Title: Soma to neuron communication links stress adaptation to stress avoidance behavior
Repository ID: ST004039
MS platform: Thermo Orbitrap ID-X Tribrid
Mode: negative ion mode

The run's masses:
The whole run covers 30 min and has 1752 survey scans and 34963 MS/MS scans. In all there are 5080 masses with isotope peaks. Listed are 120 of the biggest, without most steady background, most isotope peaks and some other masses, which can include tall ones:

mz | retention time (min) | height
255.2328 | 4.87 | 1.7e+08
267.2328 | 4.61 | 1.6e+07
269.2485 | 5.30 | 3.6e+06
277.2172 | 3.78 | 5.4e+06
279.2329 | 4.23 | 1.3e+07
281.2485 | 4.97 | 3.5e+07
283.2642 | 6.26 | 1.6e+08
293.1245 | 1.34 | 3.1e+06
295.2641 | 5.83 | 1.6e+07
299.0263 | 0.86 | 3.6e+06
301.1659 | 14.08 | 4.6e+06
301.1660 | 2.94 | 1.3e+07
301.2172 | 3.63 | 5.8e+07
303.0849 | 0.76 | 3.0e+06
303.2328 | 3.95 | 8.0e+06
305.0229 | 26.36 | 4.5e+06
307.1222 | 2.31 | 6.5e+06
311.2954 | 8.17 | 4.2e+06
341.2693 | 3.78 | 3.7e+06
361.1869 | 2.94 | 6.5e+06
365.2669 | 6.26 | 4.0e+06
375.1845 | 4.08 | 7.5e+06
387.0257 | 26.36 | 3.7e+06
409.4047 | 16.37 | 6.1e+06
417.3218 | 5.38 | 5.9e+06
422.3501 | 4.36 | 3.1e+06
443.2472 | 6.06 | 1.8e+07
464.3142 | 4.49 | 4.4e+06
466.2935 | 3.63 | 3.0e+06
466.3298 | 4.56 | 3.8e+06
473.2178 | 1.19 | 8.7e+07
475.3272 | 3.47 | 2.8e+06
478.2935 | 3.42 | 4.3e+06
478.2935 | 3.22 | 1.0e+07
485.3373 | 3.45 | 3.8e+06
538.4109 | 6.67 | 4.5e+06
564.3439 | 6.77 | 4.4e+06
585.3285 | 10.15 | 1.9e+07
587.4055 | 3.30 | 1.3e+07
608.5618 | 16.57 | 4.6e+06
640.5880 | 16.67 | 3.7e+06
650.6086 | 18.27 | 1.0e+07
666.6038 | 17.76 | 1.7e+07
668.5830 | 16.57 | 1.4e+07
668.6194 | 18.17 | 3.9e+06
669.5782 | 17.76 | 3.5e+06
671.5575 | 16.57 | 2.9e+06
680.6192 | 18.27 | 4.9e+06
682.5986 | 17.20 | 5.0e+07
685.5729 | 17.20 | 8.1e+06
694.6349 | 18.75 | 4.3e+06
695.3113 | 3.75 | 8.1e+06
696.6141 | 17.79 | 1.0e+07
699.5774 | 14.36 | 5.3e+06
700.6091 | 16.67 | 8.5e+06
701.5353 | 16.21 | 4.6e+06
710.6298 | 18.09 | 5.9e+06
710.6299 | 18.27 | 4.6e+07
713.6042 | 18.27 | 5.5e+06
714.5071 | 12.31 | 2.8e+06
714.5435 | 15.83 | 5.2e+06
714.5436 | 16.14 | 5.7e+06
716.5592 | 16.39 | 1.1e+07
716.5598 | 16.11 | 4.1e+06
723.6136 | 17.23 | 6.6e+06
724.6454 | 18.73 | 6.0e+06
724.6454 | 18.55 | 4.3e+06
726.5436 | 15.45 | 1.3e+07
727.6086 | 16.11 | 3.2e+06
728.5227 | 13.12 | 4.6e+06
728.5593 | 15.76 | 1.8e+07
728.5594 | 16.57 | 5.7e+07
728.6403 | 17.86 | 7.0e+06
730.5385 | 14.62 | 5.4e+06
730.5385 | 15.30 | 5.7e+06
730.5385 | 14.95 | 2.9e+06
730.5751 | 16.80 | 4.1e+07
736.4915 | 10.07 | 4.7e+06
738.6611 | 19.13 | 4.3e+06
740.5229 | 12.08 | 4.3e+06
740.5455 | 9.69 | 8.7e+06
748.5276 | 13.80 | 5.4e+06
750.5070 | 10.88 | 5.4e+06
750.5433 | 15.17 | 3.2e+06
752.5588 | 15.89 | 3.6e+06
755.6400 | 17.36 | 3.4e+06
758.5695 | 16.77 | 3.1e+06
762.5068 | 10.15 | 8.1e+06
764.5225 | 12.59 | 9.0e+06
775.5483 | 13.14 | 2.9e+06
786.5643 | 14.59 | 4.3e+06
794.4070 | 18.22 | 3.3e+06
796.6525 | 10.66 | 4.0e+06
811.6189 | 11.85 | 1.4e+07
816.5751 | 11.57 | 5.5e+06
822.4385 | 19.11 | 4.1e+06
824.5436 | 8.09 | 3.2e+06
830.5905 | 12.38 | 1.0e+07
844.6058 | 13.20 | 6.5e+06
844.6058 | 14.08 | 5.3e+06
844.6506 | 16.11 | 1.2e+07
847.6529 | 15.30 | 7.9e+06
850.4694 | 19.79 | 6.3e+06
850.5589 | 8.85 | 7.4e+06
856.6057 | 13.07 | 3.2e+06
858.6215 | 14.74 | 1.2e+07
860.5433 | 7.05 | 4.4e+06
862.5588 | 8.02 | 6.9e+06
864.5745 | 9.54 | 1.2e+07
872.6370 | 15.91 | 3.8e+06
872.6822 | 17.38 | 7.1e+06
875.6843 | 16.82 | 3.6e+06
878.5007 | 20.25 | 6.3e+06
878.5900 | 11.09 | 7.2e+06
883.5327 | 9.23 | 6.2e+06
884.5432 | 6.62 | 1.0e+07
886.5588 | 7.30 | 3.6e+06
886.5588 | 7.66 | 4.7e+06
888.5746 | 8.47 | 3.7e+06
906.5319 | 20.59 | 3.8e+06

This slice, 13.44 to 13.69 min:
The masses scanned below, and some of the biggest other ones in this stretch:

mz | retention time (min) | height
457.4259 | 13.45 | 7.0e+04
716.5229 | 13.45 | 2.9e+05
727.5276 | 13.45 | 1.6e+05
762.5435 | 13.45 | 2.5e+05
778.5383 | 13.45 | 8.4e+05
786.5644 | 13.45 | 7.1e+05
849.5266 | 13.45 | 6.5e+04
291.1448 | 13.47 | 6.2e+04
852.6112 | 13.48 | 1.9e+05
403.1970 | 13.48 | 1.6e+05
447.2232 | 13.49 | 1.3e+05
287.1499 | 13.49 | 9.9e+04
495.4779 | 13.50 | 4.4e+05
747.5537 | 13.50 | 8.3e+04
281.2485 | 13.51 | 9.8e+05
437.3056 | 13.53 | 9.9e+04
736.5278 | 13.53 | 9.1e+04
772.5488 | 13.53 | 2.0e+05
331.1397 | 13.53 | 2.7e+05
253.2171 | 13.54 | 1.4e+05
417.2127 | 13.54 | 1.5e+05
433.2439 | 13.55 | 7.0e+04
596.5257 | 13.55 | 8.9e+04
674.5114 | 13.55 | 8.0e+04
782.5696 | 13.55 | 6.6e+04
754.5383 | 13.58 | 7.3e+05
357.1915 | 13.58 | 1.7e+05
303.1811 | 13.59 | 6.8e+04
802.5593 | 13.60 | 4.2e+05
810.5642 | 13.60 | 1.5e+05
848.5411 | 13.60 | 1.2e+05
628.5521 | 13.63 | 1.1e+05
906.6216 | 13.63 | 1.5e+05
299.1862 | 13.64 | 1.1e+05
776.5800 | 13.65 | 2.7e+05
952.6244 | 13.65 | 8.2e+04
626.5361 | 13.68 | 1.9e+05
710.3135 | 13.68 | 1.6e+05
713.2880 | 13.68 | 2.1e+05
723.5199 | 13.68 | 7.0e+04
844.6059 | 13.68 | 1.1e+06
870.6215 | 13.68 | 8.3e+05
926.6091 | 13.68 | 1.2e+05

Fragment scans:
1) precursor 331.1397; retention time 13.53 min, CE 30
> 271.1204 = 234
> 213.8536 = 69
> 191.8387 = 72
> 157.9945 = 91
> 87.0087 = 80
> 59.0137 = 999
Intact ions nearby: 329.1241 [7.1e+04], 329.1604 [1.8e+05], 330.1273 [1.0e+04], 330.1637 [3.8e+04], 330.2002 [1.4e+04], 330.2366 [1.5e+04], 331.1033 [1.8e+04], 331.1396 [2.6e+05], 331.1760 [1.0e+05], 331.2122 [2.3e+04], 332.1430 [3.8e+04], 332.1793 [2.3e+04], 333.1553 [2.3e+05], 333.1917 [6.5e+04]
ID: Ion formula C15H23O8-; adduct and structure open. A better scan would help confirm this.
Fragment ions: 59.0137 C2H3O2-; 87.0087 C3H3O3-

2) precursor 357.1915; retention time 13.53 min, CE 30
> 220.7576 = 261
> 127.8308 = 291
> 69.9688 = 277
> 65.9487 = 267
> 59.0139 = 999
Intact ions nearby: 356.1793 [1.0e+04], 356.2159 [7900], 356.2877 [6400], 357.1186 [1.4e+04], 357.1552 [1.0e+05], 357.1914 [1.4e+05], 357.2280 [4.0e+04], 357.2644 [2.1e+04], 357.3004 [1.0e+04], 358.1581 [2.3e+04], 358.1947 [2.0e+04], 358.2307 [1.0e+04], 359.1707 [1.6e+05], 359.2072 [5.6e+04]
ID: Best ion formula, uncertain: C18H29O7-. Some main peaks are unassigned, so the spectrum may be mixed. The spectrum may be mixed.

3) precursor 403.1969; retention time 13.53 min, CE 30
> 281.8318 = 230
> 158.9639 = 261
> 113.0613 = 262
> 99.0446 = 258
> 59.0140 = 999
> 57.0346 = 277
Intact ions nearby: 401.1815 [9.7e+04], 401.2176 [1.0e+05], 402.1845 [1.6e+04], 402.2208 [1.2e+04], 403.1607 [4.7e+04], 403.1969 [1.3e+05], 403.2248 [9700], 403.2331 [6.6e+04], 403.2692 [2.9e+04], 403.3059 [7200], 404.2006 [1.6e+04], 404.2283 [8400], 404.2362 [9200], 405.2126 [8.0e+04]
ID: Best ion formula, uncertain: C19H31O9-. The spectrum may be mixed.
Fragment ions: 57.0346 C3H5O-; 59.0140 C2H3O2-; 99.0446 C5H7O2-; 113.0613 C6H9O2-

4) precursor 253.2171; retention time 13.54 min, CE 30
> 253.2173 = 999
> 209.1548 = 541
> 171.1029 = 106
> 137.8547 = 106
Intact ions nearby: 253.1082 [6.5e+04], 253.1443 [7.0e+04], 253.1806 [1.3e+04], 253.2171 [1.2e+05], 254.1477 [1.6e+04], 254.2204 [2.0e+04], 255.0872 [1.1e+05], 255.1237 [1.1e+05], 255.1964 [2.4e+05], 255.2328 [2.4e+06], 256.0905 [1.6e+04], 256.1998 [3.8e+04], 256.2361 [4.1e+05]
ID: Likely formula C16H30O2 ([M-H]-, ion C16H29O2-). The spectrum may be mixed.
Fragment ions: 209.1548 C13H21O2- (C3H8 lost); 253.2173 precursor

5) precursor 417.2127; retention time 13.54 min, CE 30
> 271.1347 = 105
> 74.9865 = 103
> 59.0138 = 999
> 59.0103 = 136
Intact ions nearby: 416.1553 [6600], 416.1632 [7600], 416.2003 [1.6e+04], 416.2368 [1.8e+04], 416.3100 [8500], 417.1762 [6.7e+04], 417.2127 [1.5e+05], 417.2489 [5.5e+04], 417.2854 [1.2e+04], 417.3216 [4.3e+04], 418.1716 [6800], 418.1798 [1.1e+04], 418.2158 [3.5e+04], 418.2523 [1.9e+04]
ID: Ion formula C20H33O9-; adduct and structure open. A better scan would help confirm this. The spectrum may be mixed.
Fragment ions: 59.0138 C2H3O2-; 271.1347 C17H19O3-

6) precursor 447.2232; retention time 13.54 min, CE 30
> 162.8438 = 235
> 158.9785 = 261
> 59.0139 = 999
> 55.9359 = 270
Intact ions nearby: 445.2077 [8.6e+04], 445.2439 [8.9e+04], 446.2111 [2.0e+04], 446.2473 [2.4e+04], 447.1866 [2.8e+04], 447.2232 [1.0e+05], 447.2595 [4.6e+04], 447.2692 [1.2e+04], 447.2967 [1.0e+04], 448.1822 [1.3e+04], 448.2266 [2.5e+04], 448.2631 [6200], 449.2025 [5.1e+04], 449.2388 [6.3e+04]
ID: Best ion formula, uncertain: C21H35O10-. A better scan would help confirm this.
Fragment ions: 59.0139 C2H3O2-

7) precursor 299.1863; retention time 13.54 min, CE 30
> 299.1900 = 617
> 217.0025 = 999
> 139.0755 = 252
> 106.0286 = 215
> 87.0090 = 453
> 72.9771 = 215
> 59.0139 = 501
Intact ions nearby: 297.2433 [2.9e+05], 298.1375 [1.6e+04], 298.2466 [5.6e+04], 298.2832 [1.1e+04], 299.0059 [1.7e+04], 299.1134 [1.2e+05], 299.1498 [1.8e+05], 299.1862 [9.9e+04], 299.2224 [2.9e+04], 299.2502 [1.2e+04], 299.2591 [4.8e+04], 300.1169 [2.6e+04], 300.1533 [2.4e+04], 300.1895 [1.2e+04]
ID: No annotation. The spectrum may be mixed.

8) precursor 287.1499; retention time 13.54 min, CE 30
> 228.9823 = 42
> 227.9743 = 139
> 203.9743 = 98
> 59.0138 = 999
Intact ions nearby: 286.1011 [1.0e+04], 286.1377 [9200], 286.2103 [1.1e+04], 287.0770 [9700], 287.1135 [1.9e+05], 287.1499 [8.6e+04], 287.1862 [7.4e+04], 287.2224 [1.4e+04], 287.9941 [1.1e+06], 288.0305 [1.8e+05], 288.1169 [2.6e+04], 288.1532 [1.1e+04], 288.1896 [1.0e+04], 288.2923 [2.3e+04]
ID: Best ion formula, uncertain: C14H23O6-. The spectrum may be mixed.
Fragment ions: 59.0138 C2H3O2-

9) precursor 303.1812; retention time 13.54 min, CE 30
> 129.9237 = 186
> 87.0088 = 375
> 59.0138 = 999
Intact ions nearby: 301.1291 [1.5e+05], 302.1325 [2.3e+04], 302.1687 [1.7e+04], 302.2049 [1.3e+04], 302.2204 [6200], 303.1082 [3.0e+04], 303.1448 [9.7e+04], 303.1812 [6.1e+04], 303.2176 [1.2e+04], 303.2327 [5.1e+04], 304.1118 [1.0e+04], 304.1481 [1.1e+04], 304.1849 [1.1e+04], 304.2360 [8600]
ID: Best ion formula, uncertain: C15H27O6-. The spectrum may be mixed.
Fragment ions: 59.0138 C2H3O2-; 87.0088 C3H3O3-

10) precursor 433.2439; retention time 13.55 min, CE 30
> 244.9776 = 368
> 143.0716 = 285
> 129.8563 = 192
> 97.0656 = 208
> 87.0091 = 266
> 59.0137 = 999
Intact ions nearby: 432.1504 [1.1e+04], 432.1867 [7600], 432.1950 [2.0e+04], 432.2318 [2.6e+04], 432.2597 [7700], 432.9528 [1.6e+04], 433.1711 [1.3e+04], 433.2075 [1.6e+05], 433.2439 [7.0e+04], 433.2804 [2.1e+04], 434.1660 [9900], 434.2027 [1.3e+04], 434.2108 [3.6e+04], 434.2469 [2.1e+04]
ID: Best ion formula, uncertain: C21H37O9-. This ion alone may not settle the call. The spectrum may be mixed.
Fragment ions: 59.0137 C2H3O2-; 87.0091 C3H3O3-; 97.0656 C6H9O-; 143.0716 C7H11O3-

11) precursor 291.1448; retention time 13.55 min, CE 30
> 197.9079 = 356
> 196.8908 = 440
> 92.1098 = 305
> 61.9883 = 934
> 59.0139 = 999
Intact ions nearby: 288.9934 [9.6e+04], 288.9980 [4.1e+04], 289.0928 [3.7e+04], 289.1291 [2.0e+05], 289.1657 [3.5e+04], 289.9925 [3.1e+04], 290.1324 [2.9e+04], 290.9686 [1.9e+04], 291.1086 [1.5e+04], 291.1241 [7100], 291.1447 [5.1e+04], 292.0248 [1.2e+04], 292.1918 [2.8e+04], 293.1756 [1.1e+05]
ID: Ion formula C13H23O7-; adduct and structure open. This ion alone may not settle the call. Some main peaks are unassigned, so the spectrum may be mixed.

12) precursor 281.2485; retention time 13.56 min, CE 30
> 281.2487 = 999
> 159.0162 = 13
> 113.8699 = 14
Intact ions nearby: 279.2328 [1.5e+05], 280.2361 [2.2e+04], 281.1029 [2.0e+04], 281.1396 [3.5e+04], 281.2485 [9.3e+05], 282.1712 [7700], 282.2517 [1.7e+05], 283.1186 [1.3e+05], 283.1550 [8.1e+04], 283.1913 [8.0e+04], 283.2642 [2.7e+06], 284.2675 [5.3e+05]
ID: Best ion formula, uncertain: C18H33O2-. A better scan would help confirm this.

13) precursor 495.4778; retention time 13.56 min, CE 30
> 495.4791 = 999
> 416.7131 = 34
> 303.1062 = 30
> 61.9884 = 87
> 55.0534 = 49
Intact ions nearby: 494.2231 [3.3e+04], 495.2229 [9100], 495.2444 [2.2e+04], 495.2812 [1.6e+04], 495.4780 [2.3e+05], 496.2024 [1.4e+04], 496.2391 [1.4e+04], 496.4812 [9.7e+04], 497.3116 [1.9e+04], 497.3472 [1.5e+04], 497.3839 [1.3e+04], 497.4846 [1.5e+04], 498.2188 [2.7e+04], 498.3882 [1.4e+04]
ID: Best ion formula, uncertain: C32H63O3-. A better scan would help confirm this.

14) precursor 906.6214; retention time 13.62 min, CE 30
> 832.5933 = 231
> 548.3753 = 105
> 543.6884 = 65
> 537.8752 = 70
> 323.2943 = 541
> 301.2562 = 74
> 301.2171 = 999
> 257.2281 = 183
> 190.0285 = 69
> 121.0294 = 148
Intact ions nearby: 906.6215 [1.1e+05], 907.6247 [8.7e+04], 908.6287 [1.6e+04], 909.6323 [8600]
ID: Likely formula C49H86NO8P ([M+CH3COO]-, ion C51H89NO10P-). Class: Glycerophospholipids.
Fragment ions: 121.0294 C7H5O2-; 257.2281 C19H29-; 301.2171 C20H29O2-

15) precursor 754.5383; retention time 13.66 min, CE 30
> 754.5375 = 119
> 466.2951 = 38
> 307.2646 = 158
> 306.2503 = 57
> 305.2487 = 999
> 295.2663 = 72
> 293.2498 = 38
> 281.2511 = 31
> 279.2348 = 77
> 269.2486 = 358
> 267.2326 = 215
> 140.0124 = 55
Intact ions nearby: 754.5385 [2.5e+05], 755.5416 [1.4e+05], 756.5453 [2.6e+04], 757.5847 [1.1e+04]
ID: phosphatidylethanolamine; PE 37:3; C42H78NO8P; [M-H]-.
Fragment ions: 140.0124 C2H7NO4P-; 267.2326 C17H31O2-; 269.2486 C17H33O2-; 305.2487 C20H33O2-; 307.2646 C20H35O2-; 754.5375 precursor

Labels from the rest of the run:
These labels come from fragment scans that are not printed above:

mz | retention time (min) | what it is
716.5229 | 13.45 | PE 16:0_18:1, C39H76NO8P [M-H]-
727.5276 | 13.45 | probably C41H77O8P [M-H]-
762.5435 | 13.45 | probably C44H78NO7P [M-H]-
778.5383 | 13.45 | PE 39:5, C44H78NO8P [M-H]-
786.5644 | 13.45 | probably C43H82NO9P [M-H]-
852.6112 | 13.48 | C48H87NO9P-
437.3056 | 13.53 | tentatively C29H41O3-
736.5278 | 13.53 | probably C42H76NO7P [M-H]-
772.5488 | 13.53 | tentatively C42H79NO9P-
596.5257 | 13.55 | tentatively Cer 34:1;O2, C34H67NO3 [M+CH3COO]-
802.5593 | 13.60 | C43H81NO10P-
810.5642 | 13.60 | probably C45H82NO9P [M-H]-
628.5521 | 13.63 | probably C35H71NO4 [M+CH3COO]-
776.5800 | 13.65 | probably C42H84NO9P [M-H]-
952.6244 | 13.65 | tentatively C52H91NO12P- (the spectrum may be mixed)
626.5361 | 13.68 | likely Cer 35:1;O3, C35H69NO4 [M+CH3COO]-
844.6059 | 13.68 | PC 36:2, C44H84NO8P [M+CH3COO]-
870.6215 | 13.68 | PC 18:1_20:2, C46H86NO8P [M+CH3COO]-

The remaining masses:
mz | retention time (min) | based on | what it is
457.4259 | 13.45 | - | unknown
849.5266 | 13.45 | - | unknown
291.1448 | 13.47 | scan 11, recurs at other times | probably C13H23O7- (the spectrum may be mixed) (perhaps background, or a peak's tail)
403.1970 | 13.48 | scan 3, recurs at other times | tentatively C19H31O9- (the spectrum may be mixed) (perhaps background, or a peak's tail)
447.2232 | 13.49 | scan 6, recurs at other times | tentatively C21H35O10- (perhaps background, or a peak's tail)
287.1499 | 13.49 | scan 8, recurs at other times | tentatively C14H23O6- (the spectrum may be mixed) (perhaps background, or a peak's tail)
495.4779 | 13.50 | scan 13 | tentatively C32H63O3-
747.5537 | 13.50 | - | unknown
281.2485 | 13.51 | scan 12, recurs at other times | tentatively C18H33O2- (perhaps background, or a peak's tail)
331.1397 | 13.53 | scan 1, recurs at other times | probably C15H23O8- (perhaps background, or a peak's tail)
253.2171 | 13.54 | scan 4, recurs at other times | probably C16H30O2 [M-H]- (the spectrum may be mixed) (perhaps background, or a peak's tail)
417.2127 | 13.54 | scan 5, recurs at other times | probably C20H33O9- (the spectrum may be mixed) (perhaps background, or a peak's tail)
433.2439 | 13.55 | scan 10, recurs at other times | tentatively C21H37O9- (the spectrum may be mixed) (perhaps background, or a peak's tail)
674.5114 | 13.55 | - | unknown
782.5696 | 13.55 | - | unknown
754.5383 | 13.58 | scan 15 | PE 37:3, C42H78NO8P [M-H]-
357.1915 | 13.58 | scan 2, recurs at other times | tentatively C18H29O7- (the spectrum may be mixed) (perhaps background, or a peak's tail)
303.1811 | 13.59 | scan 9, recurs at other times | tentatively C15H27O6- (the spectrum may be mixed) (perhaps background, or a peak's tail)
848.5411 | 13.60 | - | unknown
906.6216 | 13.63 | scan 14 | probably C49H86NO8P [M+CH3COO]-
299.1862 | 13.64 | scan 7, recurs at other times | unknown (perhaps background, or a peak's tail)
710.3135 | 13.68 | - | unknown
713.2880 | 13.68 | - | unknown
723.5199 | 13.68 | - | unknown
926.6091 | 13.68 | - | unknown